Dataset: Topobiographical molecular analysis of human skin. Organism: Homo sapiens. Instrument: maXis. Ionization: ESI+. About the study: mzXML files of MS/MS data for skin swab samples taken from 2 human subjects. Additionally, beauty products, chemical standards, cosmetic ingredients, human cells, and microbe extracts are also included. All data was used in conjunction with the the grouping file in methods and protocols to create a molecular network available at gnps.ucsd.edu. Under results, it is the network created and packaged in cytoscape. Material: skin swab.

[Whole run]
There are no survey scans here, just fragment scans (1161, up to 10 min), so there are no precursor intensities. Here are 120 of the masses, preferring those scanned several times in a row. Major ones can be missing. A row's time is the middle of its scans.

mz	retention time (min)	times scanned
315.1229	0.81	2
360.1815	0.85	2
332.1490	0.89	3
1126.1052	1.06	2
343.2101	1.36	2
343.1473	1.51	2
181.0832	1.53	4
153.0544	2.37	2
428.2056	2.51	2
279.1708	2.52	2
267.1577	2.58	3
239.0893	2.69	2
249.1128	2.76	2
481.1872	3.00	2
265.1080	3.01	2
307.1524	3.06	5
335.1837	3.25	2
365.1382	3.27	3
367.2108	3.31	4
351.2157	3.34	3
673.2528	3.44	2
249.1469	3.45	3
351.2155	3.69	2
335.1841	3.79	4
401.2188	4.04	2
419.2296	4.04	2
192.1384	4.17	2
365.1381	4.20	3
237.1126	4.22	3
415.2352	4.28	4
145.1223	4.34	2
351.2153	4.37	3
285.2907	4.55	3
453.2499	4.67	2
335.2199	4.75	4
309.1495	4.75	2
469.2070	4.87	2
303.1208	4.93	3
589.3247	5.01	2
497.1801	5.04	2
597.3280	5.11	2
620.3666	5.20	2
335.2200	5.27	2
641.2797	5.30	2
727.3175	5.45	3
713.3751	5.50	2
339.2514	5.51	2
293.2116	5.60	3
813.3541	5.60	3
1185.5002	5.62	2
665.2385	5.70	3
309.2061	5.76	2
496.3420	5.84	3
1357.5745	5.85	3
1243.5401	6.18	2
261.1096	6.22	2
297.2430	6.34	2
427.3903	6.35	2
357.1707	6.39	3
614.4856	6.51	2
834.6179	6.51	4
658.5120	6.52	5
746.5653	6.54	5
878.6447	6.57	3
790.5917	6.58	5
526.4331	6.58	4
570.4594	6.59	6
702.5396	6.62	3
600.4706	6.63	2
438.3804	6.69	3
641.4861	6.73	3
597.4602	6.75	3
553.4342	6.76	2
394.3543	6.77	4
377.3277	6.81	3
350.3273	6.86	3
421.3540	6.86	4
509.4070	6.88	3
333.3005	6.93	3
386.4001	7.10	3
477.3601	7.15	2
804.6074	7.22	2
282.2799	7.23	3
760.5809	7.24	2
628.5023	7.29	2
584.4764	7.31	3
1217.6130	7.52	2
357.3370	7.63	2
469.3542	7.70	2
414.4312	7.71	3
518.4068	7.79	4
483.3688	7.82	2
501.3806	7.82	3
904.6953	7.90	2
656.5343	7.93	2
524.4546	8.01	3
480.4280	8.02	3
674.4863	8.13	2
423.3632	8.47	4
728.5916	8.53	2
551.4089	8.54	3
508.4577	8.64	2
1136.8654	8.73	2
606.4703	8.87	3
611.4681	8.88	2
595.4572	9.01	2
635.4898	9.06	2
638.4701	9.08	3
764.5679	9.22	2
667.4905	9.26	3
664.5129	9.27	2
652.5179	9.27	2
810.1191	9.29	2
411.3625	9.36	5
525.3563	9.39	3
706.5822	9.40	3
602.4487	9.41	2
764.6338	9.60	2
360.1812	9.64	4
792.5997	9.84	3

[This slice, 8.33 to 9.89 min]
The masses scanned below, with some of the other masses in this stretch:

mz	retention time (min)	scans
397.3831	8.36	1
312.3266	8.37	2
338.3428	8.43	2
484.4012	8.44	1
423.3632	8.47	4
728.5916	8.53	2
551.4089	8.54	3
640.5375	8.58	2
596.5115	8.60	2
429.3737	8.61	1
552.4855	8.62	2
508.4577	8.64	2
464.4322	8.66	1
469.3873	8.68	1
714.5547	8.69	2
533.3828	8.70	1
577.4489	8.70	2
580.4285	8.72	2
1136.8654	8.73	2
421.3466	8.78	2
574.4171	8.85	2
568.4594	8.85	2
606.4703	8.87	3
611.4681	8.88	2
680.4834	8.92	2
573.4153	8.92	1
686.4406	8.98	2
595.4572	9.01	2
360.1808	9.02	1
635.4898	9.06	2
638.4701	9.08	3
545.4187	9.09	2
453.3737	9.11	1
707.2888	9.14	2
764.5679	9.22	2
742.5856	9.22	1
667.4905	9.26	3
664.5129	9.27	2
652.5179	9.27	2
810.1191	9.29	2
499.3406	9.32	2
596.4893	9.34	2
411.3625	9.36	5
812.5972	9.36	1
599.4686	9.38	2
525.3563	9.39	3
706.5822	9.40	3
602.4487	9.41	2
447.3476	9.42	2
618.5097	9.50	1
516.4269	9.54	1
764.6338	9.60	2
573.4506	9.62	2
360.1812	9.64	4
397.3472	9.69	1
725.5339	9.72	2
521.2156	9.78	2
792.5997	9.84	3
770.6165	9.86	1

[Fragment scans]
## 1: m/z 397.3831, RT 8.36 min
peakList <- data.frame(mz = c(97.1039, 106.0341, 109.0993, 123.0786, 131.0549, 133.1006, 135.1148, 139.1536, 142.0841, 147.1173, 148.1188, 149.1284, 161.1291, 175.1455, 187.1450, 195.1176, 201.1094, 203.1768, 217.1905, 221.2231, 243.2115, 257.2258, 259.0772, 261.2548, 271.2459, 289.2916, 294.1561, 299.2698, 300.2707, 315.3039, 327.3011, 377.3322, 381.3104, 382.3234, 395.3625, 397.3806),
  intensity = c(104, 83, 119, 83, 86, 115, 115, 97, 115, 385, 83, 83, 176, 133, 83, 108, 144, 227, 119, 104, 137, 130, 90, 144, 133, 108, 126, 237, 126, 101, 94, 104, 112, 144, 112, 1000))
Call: Best ion formula, uncertain: C29H49+.

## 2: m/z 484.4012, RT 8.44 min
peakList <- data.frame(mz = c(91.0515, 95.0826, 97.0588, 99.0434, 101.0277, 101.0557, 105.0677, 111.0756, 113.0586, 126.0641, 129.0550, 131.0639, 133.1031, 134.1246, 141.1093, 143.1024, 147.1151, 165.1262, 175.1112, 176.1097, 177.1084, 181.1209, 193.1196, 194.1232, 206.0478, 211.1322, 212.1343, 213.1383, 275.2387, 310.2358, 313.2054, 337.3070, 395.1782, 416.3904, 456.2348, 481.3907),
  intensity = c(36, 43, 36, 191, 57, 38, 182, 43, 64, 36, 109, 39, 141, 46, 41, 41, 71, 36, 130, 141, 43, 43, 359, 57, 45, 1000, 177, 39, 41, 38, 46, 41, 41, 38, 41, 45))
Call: Ion C28H54NO5+, likely [M+NH4]+ of C28H50O5; structure open. Confidence 0.79.
Peak formulas, by exact mass: 99.0434 C5H7O2+; 105.0677 C8H9+; 113.0586 C6H9O2+; 129.0550 C6H9O3+; 147.1151 C11H15+; 175.1112 C12H15O+; 181.1209 C11H17O2+; 193.1196 C12H17O2+; 211.1322 C12H19O3+; 337.3070 C22H41O2+ (C6H13NO3 lost)

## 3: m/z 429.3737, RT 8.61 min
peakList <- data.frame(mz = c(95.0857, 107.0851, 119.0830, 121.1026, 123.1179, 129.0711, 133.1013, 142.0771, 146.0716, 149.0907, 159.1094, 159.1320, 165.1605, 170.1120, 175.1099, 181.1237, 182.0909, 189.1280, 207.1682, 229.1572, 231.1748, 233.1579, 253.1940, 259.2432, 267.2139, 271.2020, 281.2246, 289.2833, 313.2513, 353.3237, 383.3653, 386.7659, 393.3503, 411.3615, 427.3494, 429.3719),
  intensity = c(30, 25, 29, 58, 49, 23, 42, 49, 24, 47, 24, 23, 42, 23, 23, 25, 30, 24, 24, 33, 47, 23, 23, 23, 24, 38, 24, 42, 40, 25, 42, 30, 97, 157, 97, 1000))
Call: The ion is C29H49O2+. Confidence 0.94.
Peak formulas, by exact mass: 95.0857 C7H11+; 107.0851 C8H11+; 119.0830 C9H11+; 133.1013 C10H13+; 165.1605 C12H21+; 175.1099 C12H15O+; 189.1280 C13H17O+; 229.1572 C16H21O+; 231.1748 C16H23O+ (C13H26O lost); 271.2020 C19H27O+ (C10H22O lost); 289.2833 C21H37+ (C8H12O2 lost); 313.2513 C22H33O+ (C7H16O lost); 383.3653 C28H47+ (CH2O2 lost); 393.3503 C29H45+ (2 H2O lost); 411.3615 C29H47O+ (H2O lost); 429.3719 precursor

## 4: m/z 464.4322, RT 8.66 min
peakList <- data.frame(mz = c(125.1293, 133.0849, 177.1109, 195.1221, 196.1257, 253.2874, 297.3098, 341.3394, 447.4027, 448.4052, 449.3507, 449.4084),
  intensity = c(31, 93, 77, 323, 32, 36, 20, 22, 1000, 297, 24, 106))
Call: [M+NH4]+ of C26H54O5; a weak lead is 2-[2-[2-(2-octadecoxyethoxy)ethoxy]ethoxy]ethanol, CCCCCCCCCCCCCCCCCCOCCOCCOCCOCCO or something close to it. Confidence 0.54. Class: Organooxygen compounds.
Peak formulas, by exact mass: 195.1221 C8H19O5+; 447.4027 C26H55O5+ (NH3 lost)

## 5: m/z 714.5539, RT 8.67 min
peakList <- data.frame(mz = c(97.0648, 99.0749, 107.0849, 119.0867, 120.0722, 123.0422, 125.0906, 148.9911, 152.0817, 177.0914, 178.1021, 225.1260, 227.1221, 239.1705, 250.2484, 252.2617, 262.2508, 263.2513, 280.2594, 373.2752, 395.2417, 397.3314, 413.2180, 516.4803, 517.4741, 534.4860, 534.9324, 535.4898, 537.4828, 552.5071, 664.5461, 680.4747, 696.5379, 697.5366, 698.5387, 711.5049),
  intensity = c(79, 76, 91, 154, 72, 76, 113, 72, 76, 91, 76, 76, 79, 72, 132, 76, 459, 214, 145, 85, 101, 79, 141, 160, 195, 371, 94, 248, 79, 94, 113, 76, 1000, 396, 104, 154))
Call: Probably HexCer 34:2;O3, C40H75NO9, as [M+H]+. Confidence 0.75.
Peak formulas, by exact mass: 97.0648 C6H9O+; 107.0849 C8H11+; 123.0422 C7H7O2+; 177.0914 C11H13O2+; 225.1260 C16H17O+; 250.2484 C17H32N+; 262.2508 C18H32N+; 280.2594 C18H34NO+; 397.3314 C24H45O4+; 534.4860 C34H64NO3+ (C6H12O6 lost); 537.4828 C34H65O4+ (C6H11NO5 lost); 552.5071 C38H66NO+; 696.5379 C40H74NO8+ (H2O lost)

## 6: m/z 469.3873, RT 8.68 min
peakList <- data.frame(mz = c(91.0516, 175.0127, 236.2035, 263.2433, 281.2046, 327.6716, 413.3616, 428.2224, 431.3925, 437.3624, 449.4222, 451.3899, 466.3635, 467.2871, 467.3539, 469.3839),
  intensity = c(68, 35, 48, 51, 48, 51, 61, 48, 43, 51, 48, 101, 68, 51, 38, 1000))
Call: Appears at about the same time as scan 4, and together they fit one molecule, C26H54O5, as [M+NH4]+ there and [M+Na]+ here. That would make the ion C26H54NaO5+.

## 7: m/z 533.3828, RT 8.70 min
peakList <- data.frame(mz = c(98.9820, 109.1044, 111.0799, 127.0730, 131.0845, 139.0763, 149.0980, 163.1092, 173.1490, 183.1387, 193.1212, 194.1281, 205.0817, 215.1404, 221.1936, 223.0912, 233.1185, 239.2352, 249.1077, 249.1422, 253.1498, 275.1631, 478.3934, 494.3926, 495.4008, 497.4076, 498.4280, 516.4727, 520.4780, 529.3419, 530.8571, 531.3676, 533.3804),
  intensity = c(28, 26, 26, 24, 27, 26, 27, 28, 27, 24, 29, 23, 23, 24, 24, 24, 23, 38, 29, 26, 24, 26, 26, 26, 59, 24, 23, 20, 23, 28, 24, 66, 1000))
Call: Best ion formula, uncertain: C24H57N2O8S+. Another ion of the same compound would help confirm this.

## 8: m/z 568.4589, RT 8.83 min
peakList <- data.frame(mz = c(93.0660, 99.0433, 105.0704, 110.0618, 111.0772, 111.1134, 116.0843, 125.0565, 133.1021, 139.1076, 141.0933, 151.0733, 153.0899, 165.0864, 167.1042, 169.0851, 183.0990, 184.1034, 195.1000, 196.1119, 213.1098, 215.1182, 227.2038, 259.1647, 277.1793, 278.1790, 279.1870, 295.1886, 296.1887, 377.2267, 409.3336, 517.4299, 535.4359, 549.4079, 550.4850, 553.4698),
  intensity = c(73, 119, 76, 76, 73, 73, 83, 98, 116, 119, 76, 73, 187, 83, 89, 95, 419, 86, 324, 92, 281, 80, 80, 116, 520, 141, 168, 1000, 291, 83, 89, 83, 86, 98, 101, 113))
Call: Ion C33H62NO6+, likely [M+NH4]+ of C33H58O6; structure open. This scan alone may not settle the call. Confidence 0.86.
Peak formulas, by exact mass: 99.0433 C5H7O2+; 105.0704 C8H9+; 151.0733 C9H11O2+; 153.0899 C9H13O2+; 167.1042 C10H15O2+; 169.0851 C9H13O3+; 183.0990 C10H15O3+; 195.1000 C11H15O3+; 196.1119 C14H14N+; 213.1098 C11H17O4+; 259.1647 C17H23O2+; 277.1793 C17H25O3+; 295.1886 C17H27O4+

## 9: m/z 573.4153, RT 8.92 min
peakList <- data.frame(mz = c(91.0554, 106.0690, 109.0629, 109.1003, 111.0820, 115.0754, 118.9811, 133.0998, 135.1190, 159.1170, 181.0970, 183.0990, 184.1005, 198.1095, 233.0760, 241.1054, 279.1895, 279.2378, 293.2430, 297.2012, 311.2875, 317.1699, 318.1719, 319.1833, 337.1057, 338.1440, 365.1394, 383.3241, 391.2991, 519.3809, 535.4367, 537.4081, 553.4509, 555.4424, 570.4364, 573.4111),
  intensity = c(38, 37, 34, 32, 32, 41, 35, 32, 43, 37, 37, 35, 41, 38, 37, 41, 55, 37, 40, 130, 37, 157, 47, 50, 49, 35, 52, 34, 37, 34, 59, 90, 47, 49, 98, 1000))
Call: Elutes with scan 8, and together they fit one molecule, C33H58O6, as [M+NH4]+ there and [M+Na]+ here. So this ion is probably C33H58NaO6+.
Peak formulas, by exact mass: 109.1003 C8H13+; 115.0754 C6H11O2+; 133.0998 C10H13+; 159.1170 C12H15+; 233.0760 C11H14NaO4+; 279.1895 C15H28NaO3+; 317.1699 C17H26NaO4+; 319.1833 C17H28NaO4+; 391.2991 C21H43O6+ (C12H15Na lost); 573.4111 precursor

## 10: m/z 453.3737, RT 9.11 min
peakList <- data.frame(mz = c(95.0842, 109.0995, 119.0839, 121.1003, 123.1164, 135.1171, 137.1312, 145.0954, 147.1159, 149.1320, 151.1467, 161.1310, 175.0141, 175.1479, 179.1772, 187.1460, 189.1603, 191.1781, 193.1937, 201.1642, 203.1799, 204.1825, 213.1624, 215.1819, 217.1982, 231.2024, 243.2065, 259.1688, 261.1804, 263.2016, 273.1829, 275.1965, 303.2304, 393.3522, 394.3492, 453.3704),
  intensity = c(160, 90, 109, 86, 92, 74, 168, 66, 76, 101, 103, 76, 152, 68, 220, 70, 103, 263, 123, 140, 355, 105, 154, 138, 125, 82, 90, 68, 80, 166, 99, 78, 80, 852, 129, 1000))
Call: The ion is C31H49O2+. Confidence 0.99.
Peak formulas, by exact mass: 95.0842 C7H11+; 109.0995 C8H13+; 119.0839 C9H11+; 121.1003 C9H13+; 123.1164 C9H15+; 135.1171 C10H15+; 137.1312 C10H17+; 147.1159 C11H15+; 149.1320 C11H17+; 151.1467 C11H19+; 161.1310 C12H17+; 175.1479 C13H19+; 179.1772 C13H23+; 187.1460 C14H19+; 189.1603 C14H21+; 191.1781 C14H23+; 193.1937 C14H25+; 201.1642 C15H21+; 203.1799 C15H23+; 213.1624 C16H21+; 243.2065 C18H27+; 259.1688 C17H23O2+ (C14H26 lost); 261.1804 C17H25O2+ (C14H24 lost); 273.1829 C18H25O2+ (C13H24 lost); 275.1965 C18H27O2+ (C13H22 lost); 303.2304 C20H31O2+ (C11H18 lost); 393.3522 C29H45+ (C2H4O2 lost); 453.3704 precursor

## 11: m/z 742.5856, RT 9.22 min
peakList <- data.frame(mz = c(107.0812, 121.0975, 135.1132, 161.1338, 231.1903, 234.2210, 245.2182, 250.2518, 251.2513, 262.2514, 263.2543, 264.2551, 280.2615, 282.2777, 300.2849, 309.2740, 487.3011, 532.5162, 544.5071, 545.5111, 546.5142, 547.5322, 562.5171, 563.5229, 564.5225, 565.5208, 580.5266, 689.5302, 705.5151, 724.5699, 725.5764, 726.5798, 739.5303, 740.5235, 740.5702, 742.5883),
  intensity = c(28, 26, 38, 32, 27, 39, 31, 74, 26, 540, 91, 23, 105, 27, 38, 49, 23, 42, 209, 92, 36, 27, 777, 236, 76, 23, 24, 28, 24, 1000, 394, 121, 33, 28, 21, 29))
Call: Ion C42H80NO9+, likely [M+H]+ of C42H79NO9; structure open. Confidence 0.97. Class: Sphingolipids.
Peak formulas, by exact mass: 250.2518 C17H32N+; 262.2514 C18H32N+; 280.2615 C18H34NO+; 309.2740 C20H37O2+; 544.5071 C36H66NO2+ (C6H14O7 lost); 562.5171 C36H68NO3+ (C6H12O6 lost); 724.5699 C42H78NO8+ (H2O lost)

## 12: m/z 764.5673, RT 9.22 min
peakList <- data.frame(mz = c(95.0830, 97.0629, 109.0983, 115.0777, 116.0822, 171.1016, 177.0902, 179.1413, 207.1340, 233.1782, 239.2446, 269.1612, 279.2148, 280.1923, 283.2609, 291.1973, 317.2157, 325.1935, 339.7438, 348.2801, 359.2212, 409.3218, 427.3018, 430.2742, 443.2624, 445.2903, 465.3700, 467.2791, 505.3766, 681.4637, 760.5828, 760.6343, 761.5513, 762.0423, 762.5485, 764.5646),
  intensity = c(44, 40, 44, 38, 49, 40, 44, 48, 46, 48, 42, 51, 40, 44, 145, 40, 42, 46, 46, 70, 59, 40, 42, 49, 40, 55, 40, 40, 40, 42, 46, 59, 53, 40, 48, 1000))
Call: Appears at about the same time as scan 11, and together they fit one molecule, C42H79NO9, as [M+H]+ there and [M+Na]+ here. Probably HexCer 36:2;O3, C42H79NO9, as [M+Na]+. Another ion of the same compound would help confirm this. Confidence 0.89.
Peak formulas, by exact mass: 171.1016 C9H15O3+; 177.0902 C11H13O2+; 279.2148 C14H31O5+; 283.2609 C18H35O2+; 409.3218 C23H46NaO4+; 445.2903 C25H42NaO5+; 465.3700 C25H53O7+; 505.3766 C29H54NaO5+; 764.5646 precursor

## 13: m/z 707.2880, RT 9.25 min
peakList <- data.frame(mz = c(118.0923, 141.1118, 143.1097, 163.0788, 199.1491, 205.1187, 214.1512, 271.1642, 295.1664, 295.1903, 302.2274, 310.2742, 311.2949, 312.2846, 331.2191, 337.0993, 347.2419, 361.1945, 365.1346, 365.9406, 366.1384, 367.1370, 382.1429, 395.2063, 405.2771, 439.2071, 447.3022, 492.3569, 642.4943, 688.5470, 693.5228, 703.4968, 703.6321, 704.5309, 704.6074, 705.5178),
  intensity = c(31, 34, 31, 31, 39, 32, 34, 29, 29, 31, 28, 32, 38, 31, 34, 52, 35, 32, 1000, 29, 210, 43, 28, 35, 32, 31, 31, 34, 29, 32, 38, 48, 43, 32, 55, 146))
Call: [2M+Na]+ of C20H22O5; a weak lead is Di(propylene glycol) dibenzoate, CC(COCC(C)OC(=O)c1ccccc1)OC(=O)c1ccccc1 or something close to it. Another ion of the same compound would help confirm this. Confidence 0.56.

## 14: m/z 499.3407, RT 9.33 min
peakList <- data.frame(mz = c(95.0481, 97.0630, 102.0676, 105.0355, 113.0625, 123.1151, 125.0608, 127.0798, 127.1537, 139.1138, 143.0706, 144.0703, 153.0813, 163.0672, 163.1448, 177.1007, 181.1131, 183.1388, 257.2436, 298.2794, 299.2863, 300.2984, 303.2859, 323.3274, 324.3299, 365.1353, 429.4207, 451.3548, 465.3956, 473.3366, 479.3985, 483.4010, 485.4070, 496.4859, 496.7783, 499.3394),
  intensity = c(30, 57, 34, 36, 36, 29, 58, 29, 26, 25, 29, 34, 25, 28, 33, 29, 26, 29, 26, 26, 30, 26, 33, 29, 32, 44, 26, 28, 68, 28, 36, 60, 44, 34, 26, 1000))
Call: Best ion formula, uncertain: C29H48NaO5+. Another ion of the same compound would help confirm this.

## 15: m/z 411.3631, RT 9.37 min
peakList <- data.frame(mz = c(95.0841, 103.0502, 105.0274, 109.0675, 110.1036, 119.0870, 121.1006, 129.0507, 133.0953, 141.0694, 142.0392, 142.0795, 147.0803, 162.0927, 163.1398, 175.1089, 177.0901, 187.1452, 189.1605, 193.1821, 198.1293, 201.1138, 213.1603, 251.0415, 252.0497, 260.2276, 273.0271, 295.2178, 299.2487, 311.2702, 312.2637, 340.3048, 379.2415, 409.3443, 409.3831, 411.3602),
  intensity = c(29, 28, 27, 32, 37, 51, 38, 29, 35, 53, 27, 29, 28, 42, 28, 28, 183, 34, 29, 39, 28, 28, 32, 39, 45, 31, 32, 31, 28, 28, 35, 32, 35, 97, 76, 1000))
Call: Best ion formula, uncertain: C29H47O+. May be an in-source fragment.

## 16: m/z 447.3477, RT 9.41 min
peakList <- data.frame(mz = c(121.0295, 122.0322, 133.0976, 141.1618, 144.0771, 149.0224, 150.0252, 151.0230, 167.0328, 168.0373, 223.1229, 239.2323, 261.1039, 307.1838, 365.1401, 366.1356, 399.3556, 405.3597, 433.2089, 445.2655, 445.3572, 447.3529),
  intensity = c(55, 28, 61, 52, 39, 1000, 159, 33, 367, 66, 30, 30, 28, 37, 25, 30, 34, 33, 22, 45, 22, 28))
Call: Best ion formula, uncertain: C28H47O4+. Confidence 0.86. Class: Benzene and substituted derivatives. This scan alone may not settle the call.
Peak formulas, by exact mass: 141.1618 C10H21+; 149.0224 C8H5O3+; 167.0328 C8H7O4+

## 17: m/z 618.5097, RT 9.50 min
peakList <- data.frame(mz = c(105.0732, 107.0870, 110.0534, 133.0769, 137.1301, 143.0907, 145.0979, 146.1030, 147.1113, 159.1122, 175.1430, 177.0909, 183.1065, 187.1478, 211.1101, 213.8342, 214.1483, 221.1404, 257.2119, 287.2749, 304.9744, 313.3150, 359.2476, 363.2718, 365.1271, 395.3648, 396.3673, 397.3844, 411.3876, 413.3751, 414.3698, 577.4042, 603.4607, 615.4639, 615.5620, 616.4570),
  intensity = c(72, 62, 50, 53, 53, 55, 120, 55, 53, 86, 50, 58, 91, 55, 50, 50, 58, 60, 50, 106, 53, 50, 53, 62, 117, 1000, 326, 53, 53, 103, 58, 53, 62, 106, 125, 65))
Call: Best ion formula, uncertain: C38H68NO5+.
Peak formulas, by exact mass: 137.1301 C10H17+; 177.0909 C11H13O2+; 187.1478 C14H19+; 211.1101 C15H15O+; 395.3648 C29H47+; 413.3751 C29H49O+; 414.3698 C28H48NO+

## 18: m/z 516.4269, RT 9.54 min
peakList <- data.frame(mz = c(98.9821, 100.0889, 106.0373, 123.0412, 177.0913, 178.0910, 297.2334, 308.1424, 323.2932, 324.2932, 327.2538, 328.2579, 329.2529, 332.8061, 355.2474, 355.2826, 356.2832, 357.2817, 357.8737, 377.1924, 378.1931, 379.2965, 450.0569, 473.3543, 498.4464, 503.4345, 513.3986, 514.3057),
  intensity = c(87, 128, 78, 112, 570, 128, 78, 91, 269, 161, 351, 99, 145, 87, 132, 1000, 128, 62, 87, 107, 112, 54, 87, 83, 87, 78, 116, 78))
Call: Best ion formula, uncertain: C29H58NO6+.
Peak formulas, by exact mass: 123.0412 C7H7O2+; 177.0913 C11H13O2+; 323.2932 C21H39O2+ (C8H19NO4 lost); 327.2538 C19H35O4+ (C10H23NO2 lost); 355.2826 C21H39O4+ (C8H19NO2 lost)

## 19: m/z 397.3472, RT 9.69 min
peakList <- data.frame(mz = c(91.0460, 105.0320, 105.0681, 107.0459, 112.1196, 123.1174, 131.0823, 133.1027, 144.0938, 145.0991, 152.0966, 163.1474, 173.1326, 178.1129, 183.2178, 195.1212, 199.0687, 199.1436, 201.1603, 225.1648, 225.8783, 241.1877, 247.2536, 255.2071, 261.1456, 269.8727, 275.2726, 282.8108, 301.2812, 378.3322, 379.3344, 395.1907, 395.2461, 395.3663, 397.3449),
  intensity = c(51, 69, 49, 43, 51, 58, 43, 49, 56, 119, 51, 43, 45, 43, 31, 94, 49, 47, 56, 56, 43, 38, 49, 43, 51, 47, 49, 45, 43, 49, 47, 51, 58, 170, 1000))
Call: Best ion formula, uncertain: C28H45O+.

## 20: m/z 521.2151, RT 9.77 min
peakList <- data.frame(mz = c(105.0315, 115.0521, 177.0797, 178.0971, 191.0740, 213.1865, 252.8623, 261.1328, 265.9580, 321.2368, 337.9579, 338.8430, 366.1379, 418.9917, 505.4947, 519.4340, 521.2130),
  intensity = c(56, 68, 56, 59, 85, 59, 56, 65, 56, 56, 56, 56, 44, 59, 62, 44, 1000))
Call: The ion is C28H34NaO8+. Another ion of the same compound would help confirm this.

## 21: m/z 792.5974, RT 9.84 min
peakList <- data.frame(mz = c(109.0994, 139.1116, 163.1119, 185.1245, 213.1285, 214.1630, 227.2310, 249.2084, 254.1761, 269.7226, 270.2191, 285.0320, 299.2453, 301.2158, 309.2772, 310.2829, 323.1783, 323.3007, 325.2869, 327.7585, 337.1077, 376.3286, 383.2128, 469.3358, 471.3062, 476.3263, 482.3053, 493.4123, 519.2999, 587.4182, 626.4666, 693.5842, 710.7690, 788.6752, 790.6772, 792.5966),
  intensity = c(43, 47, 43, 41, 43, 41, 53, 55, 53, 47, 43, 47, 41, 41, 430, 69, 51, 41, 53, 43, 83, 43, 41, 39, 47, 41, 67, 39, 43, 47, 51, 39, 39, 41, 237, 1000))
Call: Probably HexCer 38:2;O3, C44H83NO9, as [M+Na]+. Another ion of the same compound would help confirm this. Confidence 0.90.
Peak formulas, by exact mass: 139.1116 C9H15O+; 163.1119 C11H15O+; 301.2158 C20H29O2+; 469.3358 C23H49O9+; 476.3263 C26H47NNaO5+; 587.4182 C34H60NaO6+; 693.5842 C39H81O9+ (C5H2NNa lost); 792.5966 precursor

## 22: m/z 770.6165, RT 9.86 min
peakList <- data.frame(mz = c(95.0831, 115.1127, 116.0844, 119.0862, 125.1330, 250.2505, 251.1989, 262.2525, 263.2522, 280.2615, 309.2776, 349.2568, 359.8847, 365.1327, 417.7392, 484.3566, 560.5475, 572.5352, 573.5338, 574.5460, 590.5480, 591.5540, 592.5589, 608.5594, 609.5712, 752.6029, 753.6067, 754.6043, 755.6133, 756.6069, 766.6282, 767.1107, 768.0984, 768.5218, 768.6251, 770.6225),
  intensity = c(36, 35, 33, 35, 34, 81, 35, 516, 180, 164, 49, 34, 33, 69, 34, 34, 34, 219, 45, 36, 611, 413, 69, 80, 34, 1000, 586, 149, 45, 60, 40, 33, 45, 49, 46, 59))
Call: Appears at about the same time as scan 21, and together they fit one molecule, C44H83NO9, as [M+Na]+ there and [M+H]+ here. The ion is then C44H84NO9+.
Peak formulas, by exact mass: 250.2505 C17H32N+; 262.2525 C18H32N+; 280.2615 C18H34NO+; 309.2776 C20H37O2+; 572.5352 C38H70NO2+ (C6H14O7 lost); 590.5480 C38H72NO3+ (C6H12O6 lost); 608.5594 C38H74NO4+ (C6H10O5 lost); 752.6029 C44H82NO8+ (H2O lost)

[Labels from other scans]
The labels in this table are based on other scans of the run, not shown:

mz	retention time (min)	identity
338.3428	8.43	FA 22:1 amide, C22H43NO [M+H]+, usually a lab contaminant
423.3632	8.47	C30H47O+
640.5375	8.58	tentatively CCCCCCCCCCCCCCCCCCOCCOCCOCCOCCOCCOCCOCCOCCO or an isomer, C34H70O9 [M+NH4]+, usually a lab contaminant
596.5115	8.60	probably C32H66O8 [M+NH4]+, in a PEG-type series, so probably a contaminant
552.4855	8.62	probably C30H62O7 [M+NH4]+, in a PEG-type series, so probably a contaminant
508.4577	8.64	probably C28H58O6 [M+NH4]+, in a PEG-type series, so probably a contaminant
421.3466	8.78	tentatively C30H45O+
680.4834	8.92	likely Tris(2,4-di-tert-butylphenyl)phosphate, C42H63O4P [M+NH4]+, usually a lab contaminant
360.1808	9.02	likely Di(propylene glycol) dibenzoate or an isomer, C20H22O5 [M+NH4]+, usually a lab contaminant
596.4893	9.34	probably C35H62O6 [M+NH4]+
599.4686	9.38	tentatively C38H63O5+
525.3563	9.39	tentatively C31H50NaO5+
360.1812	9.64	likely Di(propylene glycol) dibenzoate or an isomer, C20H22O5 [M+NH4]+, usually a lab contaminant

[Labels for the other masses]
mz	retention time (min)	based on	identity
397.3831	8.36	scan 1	tentatively C29H49+
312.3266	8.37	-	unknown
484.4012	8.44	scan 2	probably C28H50O5 [M+NH4]+
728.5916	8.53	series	likely a PEG-type polymer or detergent, in a series 44.026 Da apart in neutral mass
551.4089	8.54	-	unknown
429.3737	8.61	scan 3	C29H49O2+
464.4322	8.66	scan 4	tentatively 2-[2-[2-(2-octadecoxyethoxy)ethoxy]ethoxy]ethanol or an isomer, C26H54O5 [M+NH4]+, usually a lab contaminant
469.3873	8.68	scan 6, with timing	probably [M+Na]+ of the molecule that gives 464.4322 (C26H54O5), usually a lab contaminant
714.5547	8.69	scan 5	likely HexCer 34:2;O3, C40H75NO9 [M+H]+
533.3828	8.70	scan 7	tentatively C24H57N2O8S+
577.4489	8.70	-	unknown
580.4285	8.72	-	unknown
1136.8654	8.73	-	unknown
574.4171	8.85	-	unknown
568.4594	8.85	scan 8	probably C33H58O6 [M+NH4]+
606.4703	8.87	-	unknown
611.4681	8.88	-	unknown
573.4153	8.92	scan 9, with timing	probably [M+Na]+ of the molecule that gives 568.4594 (C33H58O6)
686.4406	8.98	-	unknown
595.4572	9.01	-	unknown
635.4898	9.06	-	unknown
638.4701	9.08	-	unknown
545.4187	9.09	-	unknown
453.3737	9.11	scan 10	C31H49O2+
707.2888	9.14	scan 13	tentatively Di(propylene glycol) dibenzoate or an isomer, C20H22O5 [2M+Na]+, usually a lab contaminant
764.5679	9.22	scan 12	likely HexCer 36:2;O3, C42H79NO9 [M+Na]+
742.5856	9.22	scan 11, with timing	probably [M+H]+ of the molecule that gives 764.5679 (likely HexCer 36:2;O3)
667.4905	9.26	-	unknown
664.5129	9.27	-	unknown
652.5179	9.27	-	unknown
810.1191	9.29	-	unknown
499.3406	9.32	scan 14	tentatively C29H48NaO5+
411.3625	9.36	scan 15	tentatively C29H47O+
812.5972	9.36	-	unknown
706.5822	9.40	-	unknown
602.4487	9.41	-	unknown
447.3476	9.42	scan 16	tentatively C28H47O4+
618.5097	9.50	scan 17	tentatively C38H68NO5+
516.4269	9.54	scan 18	tentatively C29H58NO6+
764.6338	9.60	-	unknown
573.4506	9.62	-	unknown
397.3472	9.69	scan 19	tentatively C28H45O+
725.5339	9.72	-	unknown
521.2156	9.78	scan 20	probably C28H34NaO8+
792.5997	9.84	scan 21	likely HexCer 38:2;O3, C44H83NO9 [M+Na]+
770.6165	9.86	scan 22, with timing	probably [M+H]+ of the molecule that gives 792.5997 (likely HexCer 38:2;O3)

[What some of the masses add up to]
- At 8.66 min, 2 masses probably come from one molecule, tentatively 2-[2-[2-(2-octadecoxyethoxy)ethoxy]ethoxy]ethanol or an isomer (C26H54O5), usually a lab contaminant: 464.4322 [M+NH4]+ and 469.3873 [M+Na]+.
- At 8.85 min, 2 masses probably come from one molecule, C33H58O6: 568.4594 [M+NH4]+ and 573.4153 [M+Na]+.
- At 9.22 min, 2 masses probably come from one molecule, likely HexCer 36:2;O3 (C42H79NO9): 764.5679 [M+Na]+ and 742.5856 [M+H]+.
- At 9.84 min, 2 masses probably come from one molecule, likely HexCer 38:2;O3 (C44H83NO9): 792.5997 [M+Na]+ and 770.6165 [M+H]+.